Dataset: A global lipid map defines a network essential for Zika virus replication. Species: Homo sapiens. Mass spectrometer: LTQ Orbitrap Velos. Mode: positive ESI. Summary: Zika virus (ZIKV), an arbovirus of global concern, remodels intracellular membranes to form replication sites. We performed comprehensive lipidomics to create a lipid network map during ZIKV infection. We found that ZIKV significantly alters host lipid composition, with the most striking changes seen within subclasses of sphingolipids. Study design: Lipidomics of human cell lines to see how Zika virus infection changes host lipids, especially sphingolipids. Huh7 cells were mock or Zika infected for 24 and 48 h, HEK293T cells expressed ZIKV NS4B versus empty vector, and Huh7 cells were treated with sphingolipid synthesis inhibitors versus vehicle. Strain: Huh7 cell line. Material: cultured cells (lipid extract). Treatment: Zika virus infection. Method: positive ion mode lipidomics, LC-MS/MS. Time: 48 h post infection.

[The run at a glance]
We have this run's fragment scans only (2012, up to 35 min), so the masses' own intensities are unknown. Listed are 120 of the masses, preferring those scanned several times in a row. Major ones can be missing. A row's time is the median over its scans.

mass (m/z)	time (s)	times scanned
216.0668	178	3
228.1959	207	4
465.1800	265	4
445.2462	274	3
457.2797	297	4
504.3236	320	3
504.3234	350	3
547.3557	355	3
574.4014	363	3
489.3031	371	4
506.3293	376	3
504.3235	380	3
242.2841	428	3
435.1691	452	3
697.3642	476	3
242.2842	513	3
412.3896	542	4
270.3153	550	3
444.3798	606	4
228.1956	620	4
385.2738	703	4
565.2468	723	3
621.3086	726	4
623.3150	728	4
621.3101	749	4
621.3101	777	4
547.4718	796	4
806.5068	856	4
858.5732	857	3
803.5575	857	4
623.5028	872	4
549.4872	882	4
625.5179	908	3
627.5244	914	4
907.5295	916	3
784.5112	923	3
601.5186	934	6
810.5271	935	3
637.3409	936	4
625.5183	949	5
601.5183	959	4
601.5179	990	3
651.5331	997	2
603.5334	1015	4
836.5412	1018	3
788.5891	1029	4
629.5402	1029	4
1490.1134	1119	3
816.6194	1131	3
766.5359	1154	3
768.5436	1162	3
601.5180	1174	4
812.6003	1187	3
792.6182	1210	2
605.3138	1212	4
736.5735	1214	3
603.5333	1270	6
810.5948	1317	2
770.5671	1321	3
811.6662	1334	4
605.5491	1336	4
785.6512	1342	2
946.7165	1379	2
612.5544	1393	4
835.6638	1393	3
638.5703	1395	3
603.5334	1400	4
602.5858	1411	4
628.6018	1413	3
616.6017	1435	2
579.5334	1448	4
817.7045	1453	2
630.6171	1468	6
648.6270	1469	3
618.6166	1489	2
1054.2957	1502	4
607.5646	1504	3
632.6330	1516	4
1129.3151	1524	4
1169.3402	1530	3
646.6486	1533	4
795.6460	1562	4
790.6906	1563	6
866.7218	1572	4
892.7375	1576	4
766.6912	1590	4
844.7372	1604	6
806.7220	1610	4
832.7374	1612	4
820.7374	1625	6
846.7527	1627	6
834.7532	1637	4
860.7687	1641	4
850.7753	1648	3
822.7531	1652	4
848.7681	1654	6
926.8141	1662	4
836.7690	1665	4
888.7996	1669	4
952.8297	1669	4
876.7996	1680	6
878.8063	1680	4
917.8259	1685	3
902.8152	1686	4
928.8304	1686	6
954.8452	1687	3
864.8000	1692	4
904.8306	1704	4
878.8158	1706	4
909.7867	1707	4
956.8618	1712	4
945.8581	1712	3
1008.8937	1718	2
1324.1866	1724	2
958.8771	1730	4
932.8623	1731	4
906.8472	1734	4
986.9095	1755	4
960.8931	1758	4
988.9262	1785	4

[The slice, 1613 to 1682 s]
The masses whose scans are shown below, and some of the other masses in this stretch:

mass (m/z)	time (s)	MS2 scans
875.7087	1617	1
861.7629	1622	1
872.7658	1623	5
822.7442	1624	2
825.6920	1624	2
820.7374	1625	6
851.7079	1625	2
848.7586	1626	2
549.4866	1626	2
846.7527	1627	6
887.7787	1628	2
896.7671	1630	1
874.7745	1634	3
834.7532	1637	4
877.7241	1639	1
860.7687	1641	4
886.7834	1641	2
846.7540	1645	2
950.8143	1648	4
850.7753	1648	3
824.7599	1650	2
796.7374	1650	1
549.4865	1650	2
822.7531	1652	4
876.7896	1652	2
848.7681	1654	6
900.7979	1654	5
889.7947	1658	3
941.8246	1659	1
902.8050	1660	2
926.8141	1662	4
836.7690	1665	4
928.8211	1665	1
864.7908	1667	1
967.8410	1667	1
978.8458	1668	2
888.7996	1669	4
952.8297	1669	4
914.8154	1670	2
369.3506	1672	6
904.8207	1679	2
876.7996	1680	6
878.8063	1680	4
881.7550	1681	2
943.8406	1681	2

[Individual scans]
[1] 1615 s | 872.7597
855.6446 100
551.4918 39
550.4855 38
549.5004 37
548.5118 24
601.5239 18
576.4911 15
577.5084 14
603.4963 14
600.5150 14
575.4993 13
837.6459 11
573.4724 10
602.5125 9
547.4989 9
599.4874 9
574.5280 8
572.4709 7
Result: Composition C55H100NO6+; not identified further. The selected precursor is its M+2 isotope peak.

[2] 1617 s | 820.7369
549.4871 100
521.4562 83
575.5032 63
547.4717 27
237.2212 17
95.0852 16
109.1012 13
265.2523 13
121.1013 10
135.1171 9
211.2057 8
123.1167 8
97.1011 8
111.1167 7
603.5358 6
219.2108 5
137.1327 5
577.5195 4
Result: Lipid: TG 48:2 (C51H94O6, [M+NH4]+).
Peak formulas, by exact mass: 95.0852 = C7H11+ | 97.1011 = C7H13+ | 109.1012 = C8H13+ | 111.1167 = C8H15+ | 121.1013 = C9H13+ | 123.1167 = C9H15+ | 135.1171 = C10H15+ | 137.1327 = C10H17+ | 211.2057 = C14H27O+ | 219.2108 = C16H27+ | 237.2212 = C16H29O+ | 265.2523 = C18H33O+ | 521.4562 = C33H61O4+ | 547.4717 = C35H63O4+ | 549.4871 = C35H65O4+ | 575.5032 = C37H67O4+ | 577.5195 = C37H69O4+ | 603.5358 = C39H71O4+

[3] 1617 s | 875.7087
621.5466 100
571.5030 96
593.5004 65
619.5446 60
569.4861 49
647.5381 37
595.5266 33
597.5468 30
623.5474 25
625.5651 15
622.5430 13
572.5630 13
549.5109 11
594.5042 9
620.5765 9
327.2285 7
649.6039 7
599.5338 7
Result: Ion formula probably C55H96NaO6+.
Peak formulas, by exact mass: 327.2285 = C20H32NaO2+ | 597.5468 = C37H73O5+ | 621.5466 = C39H73O5+

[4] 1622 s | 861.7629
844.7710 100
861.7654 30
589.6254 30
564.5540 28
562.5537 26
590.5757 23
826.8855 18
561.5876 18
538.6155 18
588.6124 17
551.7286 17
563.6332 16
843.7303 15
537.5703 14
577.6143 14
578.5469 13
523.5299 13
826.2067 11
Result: Ion formula probably C53H101N2O6+. Another ion of the same compound would help confirm this.

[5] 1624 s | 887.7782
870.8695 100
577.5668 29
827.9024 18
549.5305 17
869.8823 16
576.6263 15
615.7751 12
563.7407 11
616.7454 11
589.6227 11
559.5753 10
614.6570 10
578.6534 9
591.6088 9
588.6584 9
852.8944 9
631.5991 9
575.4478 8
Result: Composition C55H103N2O6+; not identified further. Another ion of the same compound would help confirm this.

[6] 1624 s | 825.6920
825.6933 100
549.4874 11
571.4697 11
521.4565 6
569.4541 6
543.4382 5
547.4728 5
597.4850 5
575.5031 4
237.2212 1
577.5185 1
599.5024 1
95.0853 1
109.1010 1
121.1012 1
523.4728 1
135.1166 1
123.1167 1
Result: Comes out with scan 2, and together they fit one molecule, C51H94O6, as [M+NH4]+ there and [M+Na]+ here. The ion is then C51H94NaO6+.
Peak formulas, by exact mass: 95.0853 = C7H11+ | 109.1010 = C8H13+ | 121.1012 = C9H13+ | 123.1167 = C9H15+ | 135.1166 = C10H15+ | 237.2212 = C16H29O+ | 521.4565 = C33H61O4+ | 523.4728 = C33H63O4+ | 547.4728 = C35H63O4+ | 569.4541 = C35H62NaO4+ | 597.4850 = C37H66NaO4+ | 825.6933 = C51H94NaO6+ precursor

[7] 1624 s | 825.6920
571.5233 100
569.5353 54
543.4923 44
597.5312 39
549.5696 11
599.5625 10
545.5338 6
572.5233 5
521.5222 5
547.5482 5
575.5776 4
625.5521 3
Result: Elutes with scan 2, and the two masses fit one molecule, C51H94O6, as [M+NH4]+ there and [M+Na]+ here. So this ion is probably C51H94NaO6+.

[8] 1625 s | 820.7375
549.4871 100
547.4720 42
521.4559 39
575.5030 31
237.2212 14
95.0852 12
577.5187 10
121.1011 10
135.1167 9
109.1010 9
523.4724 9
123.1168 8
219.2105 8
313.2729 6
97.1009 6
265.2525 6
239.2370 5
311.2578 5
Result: triacylglycerol; TG 48:2; C51H94O6; [M+NH4]+.
Peak formulas, by exact mass: 95.0852 = C7H11+ | 97.1009 = C7H13+ | 109.1010 = C8H13+ | 121.1011 = C9H13+ | 123.1168 = C9H15+ | 135.1167 = C10H15+ | 219.2105 = C16H27+ | 237.2212 = C16H29O+ | 239.2370 = C16H31O+ | 265.2525 = C18H33O+ | 311.2578 = C19H35O3+ | 313.2729 = C19H37O3+ | 521.4559 = C33H61O4+ | 523.4724 = C33H63O4+ | 547.4720 = C35H63O4+ | 549.4871 = C35H65O4+ | 575.5030 = C37H67O4+ | 577.5187 = C37H69O4+

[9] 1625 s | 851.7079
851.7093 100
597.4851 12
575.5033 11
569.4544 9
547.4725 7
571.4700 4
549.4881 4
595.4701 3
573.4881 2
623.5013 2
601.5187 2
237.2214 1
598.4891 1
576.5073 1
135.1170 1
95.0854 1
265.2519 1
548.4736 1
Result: C53H96NaO6+; most likely C53H96O6 as [M+Na]+. No structure assigned. Confidence 0.97. Likely class: Glycerolipids.
Peak formulas, by exact mass: 95.0854 = C7H11+ | 135.1170 = C10H15+ | 237.2214 = C16H29O+ | 265.2519 = C18H33O+ | 547.4725 = C35H63O4+ | 549.4881 = C35H65O4+ | 573.4881 = C37H65O4+ | 595.4701 = C37H64NaO4+ | 623.5013 = C39H68NaO4+ | 851.7093 = C53H96NaO6+ precursor

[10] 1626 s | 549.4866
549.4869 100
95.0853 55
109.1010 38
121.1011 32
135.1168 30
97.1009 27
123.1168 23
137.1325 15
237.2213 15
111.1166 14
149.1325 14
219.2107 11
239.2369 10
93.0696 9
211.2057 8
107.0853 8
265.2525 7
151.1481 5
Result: Composition C35H65O4+; not identified further. Confidence 0.99. Likely class: Glycerolipids.
Peak formulas, by exact mass: 93.0696 = C7H9+ | 95.0853 = C7H11+ | 97.1009 = C7H13+ | 107.0853 = C8H11+ | 109.1010 = C8H13+ | 111.1166 = C8H15+ | 121.1011 = C9H13+ | 123.1168 = C9H15+ | 135.1168 = C10H15+ | 137.1325 = C10H17+ | 149.1325 = C11H17+ | 151.1481 = C11H19+ | 211.2057 = C14H27O+ | 219.2107 = C16H27+ | 237.2213 = C16H29O+ | 239.2369 = C16H31O+ | 265.2525 = C18H33O+ | 549.4869 = C35H65O4+ precursor

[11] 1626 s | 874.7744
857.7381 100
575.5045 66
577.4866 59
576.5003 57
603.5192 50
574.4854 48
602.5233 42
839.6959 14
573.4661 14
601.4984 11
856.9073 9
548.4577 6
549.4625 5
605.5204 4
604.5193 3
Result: Ion formula probably C55H102NO6+. The selected precursor is its M+2 isotope peak.

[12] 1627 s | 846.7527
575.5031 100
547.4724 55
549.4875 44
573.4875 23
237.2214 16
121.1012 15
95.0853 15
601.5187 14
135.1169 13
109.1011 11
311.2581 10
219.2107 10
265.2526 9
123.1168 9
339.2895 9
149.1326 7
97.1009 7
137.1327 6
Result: Appears at about the same time as scan 9, and together they fit one molecule, C53H96O6, as [M+Na]+ there and [M+NH4]+ here. Lipid: TG 50:3 (C53H96O6, [M+NH4]+).
Peak formulas, by exact mass: 95.0853 = C7H11+ | 97.1009 = C7H13+ | 109.1011 = C8H13+ | 121.1012 = C9H13+ | 123.1168 = C9H15+ | 135.1169 = C10H15+ | 137.1327 = C10H17+ | 149.1326 = C11H17+ | 219.2107 = C16H27+ | 237.2214 = C16H29O+ | 265.2526 = C18H33O+ | 311.2581 = C19H35O3+ | 339.2895 = C21H39O3+ | 547.4724 = C35H63O4+ | 549.4875 = C35H65O4+ | 573.4875 = C37H65O4+ | 575.5031 = C37H67O4+ | 601.5187 = C39H69O4+

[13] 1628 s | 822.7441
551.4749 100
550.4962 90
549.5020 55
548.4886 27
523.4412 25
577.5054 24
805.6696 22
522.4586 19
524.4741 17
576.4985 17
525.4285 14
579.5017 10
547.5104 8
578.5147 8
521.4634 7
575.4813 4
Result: Ion formula probably C51H98NO6+. The selected precursor is its M+2 isotope peak.

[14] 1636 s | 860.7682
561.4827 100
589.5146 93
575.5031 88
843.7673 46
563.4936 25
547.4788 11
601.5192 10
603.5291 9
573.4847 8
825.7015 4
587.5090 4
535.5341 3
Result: Ion formula probably C54H102NO6+. This scan alone may not settle the call.

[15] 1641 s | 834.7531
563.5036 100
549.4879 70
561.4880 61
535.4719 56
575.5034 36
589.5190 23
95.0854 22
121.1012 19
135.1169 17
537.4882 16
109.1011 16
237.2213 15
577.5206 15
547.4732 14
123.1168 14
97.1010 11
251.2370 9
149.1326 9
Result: Level 3: TG 49:2 | C52H96O6 | [M+NH4]+.
Peak formulas, by exact mass: 95.0854 = C7H11+ | 97.1010 = C7H13+ | 109.1011 = C8H13+ | 121.1012 = C9H13+ | 123.1168 = C9H15+ | 135.1169 = C10H15+ | 149.1326 = C11H17+ | 237.2213 = C16H29O+ | 251.2370 = C17H31O+ | 535.4719 = C34H63O4+ | 537.4882 = C34H65O4+ | 547.4732 = C35H63O4+ | 549.4879 = C35H65O4+ | 561.4880 = C36H65O4+ | 563.5036 = C36H67O4+ | 575.5034 = C37H67O4+ | 577.5206 = C37H69O4+ | 589.5190 = C38H69O4+

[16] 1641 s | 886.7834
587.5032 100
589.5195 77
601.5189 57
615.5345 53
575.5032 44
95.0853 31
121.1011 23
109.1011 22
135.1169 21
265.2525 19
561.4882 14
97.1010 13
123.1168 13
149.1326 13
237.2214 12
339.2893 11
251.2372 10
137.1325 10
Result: [M+NH4]+ of TG 53:4, C56H100O6 (rule-based lipid annotation). Sum composition; the individual chains are not resolved.
Peak formulas, by exact mass: 95.0853 = C7H11+ | 97.1010 = C7H13+ | 109.1011 = C8H13+ | 121.1011 = C9H13+ | 123.1168 = C9H15+ | 135.1169 = C10H15+ | 137.1325 = C10H17+ | 149.1326 = C11H17+ | 237.2214 = C16H29O+ | 251.2372 = C17H31O+ | 265.2525 = C18H33O+ | 339.2893 = C21H39O3+ | 561.4882 = C36H65O4+ | 575.5032 = C37H67O4+ | 587.5032 = C38H67O4+ | 589.5195 = C38H69O4+ | 601.5189 = C39H69O4+ | 615.5345 = C40H71O4+

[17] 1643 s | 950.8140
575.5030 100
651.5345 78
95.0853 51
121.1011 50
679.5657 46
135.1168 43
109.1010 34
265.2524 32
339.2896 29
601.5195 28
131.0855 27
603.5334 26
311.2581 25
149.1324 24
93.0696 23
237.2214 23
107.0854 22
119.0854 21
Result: [M+NH4]+ of TG 58:7, C61H104O6 (rule-based lipid annotation). Only the total of carbons and double bonds is known.
Peak formulas, by exact mass: 93.0696 = C7H9+ | 95.0853 = C7H11+ | 107.0854 = C8H11+ | 109.1010 = C8H13+ | 119.0854 = C9H11+ | 121.1011 = C9H13+ | 131.0855 = C10H11+ | 135.1168 = C10H15+ | 149.1324 = C11H17+ | 237.2214 = C16H29O+ | 265.2524 = C18H33O+ | 311.2581 = C19H35O3+ | 339.2896 = C21H39O3+ | 575.5030 = C37H67O4+ | 601.5195 = C39H69O4+ | 603.5334 = C39H71O4+ | 651.5345 = C43H71O4+ | 679.5657 = C45H75O4+

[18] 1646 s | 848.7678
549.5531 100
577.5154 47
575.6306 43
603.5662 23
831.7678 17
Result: Ion formula probably C53H102NO6+.

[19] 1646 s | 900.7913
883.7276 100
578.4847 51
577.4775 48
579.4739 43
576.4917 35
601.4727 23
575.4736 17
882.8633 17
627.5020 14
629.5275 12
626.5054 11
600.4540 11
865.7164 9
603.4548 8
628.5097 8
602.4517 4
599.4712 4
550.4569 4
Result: Ion formula probably C57H104NO6+. The selected precursor is its M+2 isotope peak.

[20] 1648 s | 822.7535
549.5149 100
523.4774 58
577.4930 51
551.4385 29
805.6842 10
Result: Composition C51H100NO6+; not identified further. This scan alone may not settle the call.

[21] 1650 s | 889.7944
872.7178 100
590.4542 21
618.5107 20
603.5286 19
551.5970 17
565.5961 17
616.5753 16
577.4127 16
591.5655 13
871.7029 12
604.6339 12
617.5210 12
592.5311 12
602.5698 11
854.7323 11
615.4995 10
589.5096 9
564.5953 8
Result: Ion formula probably C55H105N2O6+. Another ion of the same compound would help confirm this.

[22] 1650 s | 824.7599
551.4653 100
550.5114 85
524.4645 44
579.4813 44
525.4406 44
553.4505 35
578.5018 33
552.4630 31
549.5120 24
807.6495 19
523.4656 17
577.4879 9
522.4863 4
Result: Ion formula probably C51H100NO6+. The selected precursor is its M+2 isotope peak.

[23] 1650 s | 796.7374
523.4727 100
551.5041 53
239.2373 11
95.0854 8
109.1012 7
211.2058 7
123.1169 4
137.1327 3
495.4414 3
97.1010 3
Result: triacylglycerol; TG 46:0; C49H94O6; [M+NH4]+.
Peak formulas, by exact mass: 95.0854 = C7H11+ | 109.1012 = C8H13+ | 123.1169 = C9H15+ | 211.2058 = C14H27O+ | 239.2373 = C16H31O+ | 523.4727 = C33H63O4+ | 551.5041 = C35H67O4+

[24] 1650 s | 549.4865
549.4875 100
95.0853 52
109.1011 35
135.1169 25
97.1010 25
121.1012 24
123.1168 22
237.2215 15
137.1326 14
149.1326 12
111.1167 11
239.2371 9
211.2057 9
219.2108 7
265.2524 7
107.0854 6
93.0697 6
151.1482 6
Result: Composition C35H65O4+; not identified further. Confidence 0.99. Likely class: Glycerolipids.
Peak formulas, by exact mass: 93.0697 = C7H9+ | 95.0853 = C7H11+ | 97.1010 = C7H13+ | 107.0854 = C8H11+ | 109.1011 = C8H13+ | 111.1167 = C8H15+ | 121.1012 = C9H13+ | 123.1168 = C9H15+ | 135.1169 = C10H15+ | 137.1326 = C10H17+ | 149.1326 = C11H17+ | 151.1482 = C11H19+ | 211.2057 = C14H27O+ | 219.2108 = C16H27+ | 237.2215 = C16H29O+ | 239.2371 = C16H31O+ | 265.2524 = C18H33O+ | 549.4875 = C35H65O4+ precursor

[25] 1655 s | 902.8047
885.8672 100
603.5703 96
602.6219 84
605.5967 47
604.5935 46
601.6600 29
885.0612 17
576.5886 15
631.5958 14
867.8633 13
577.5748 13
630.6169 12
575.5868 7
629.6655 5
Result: Ion formula probably C57H106NO6+. The selected precursor is its M+2 isotope peak.

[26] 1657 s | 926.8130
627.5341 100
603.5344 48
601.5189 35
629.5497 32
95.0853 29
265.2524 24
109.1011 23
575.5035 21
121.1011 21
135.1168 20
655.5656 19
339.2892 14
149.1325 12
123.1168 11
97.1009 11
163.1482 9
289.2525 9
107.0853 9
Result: Lipid: TG 56:5 (C59H104O6, [M+NH4]+).
Peak formulas, by exact mass: 95.0853 = C7H11+ | 97.1009 = C7H13+ | 107.0853 = C8H11+ | 109.1011 = C8H13+ | 121.1011 = C9H13+ | 123.1168 = C9H15+ | 135.1168 = C10H15+ | 149.1325 = C11H17+ | 163.1482 = C12H19+ | 265.2524 = C18H33O+ | 289.2525 = C20H33O+ | 339.2892 = C21H39O3+ | 575.5035 = C37H67O4+ | 601.5189 = C39H69O4+ | 603.5344 = C39H71O4+ | 627.5341 = C41H71O4+ | 629.5497 = C41H73O4+ | 655.5656 = C43H75O4+

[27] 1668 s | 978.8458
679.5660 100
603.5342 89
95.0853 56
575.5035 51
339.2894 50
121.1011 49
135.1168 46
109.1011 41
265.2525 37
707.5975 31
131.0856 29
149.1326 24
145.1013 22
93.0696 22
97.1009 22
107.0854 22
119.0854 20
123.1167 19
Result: [M+NH4]+ of TG 60:7, C63H108O6 (rule-based lipid annotation).
Peak formulas, by exact mass: 93.0696 = C7H9+ | 95.0853 = C7H11+ | 97.1009 = C7H13+ | 107.0854 = C8H11+ | 109.1011 = C8H13+ | 119.0854 = C9H11+ | 121.1011 = C9H13+ | 123.1167 = C9H15+ | 131.0856 = C10H11+ | 135.1168 = C10H15+ | 145.1013 = C11H13+ | 149.1326 = C11H17+ | 265.2525 = C18H33O+ | 339.2894 = C21H39O3+ | 575.5035 = C37H67O4+ | 603.5342 = C39H71O4+ | 679.5660 = C45H75O4+ | 707.5975 = C47H79O4+

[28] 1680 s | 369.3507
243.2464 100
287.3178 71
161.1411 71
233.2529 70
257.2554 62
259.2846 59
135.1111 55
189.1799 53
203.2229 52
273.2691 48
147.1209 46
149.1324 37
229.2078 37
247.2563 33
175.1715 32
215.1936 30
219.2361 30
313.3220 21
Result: Composition C27H45+; not identified further. This scan alone may not settle the call. Some main peaks are unassigned, so the spectrum may be mixed.

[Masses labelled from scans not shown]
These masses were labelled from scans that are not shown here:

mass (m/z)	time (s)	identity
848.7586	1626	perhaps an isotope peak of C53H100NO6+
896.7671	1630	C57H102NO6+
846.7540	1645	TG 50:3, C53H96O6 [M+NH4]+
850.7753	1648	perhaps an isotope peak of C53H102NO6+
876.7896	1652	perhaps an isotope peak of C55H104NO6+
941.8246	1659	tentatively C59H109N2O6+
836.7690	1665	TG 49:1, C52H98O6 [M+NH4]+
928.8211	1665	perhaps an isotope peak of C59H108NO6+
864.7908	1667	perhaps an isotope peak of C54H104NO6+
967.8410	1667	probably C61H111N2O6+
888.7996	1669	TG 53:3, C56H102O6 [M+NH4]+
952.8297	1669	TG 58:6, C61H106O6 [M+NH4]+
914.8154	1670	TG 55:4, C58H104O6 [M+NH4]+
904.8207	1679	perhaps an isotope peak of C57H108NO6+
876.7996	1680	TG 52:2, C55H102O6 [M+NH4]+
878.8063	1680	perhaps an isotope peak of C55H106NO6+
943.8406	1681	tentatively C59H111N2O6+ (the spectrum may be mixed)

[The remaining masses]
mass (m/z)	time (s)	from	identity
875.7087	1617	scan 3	tentatively C55H96NaO6+
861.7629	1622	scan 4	tentatively C53H101N2O6+
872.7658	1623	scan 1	perhaps an isotope peak of C55H100NO6+
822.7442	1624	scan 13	perhaps an isotope peak of C51H98NO6+
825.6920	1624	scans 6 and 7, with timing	probably [M+Na]+ of the molecule that gives 820.7374 (TG 48:2)
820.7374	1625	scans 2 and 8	TG 48:2, C51H94O6 [M+NH4]+
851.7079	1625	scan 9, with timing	probably [M+Na]+ of the molecule that gives 846.7527 (TG 50:3)
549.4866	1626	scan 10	C35H65O4+
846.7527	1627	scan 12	TG 50:3, C53H96O6 [M+NH4]+
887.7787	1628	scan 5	probably C55H103N2O6+
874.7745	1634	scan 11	perhaps an isotope peak of C55H102NO6+
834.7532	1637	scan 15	TG 49:2, C52H96O6 [M+NH4]+
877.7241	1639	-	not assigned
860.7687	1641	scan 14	tentatively C54H102NO6+
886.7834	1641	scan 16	TG 53:4, C56H100O6 [M+NH4]+
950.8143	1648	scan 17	TG 58:7, C61H104O6 [M+NH4]+
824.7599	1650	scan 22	perhaps an isotope peak of C51H100NO6+
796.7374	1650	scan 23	TG 46:0, C49H94O6 [M+NH4]+
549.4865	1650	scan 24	C35H65O4+
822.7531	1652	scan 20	probably C51H100NO6+
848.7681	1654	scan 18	tentatively C53H102NO6+
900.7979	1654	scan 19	perhaps an isotope peak of C57H104NO6+
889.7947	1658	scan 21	tentatively C55H105N2O6+
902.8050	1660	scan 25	perhaps an isotope peak of C57H106NO6+
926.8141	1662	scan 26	TG 56:5, C59H104O6 [M+NH4]+
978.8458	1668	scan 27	TG 60:7, C63H108O6 [M+NH4]+
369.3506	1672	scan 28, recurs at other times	probably C27H45+ (the spectrum may be mixed) (perhaps background, or a peak's tail)
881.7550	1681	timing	probably [M+Na]+ of the molecule that gives 876.7996 (TG 52:2)

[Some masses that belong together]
- At 1625 s, 2 masses probably come from one molecule, TG 48:2 (C51H94O6): 820.7374 [M+NH4]+ and 825.6920 [M+Na]+.
- At 1627 s, 2 masses probably come from one molecule, TG 50:3 (C53H96O6): 846.7527 [M+NH4]+ and 851.7079 [M+Na]+.
- At 1680 s, 2 masses probably come from one molecule, TG 52:2 (C55H102O6): 876.7996 [M+NH4]+ and 881.7550 [M+Na]+.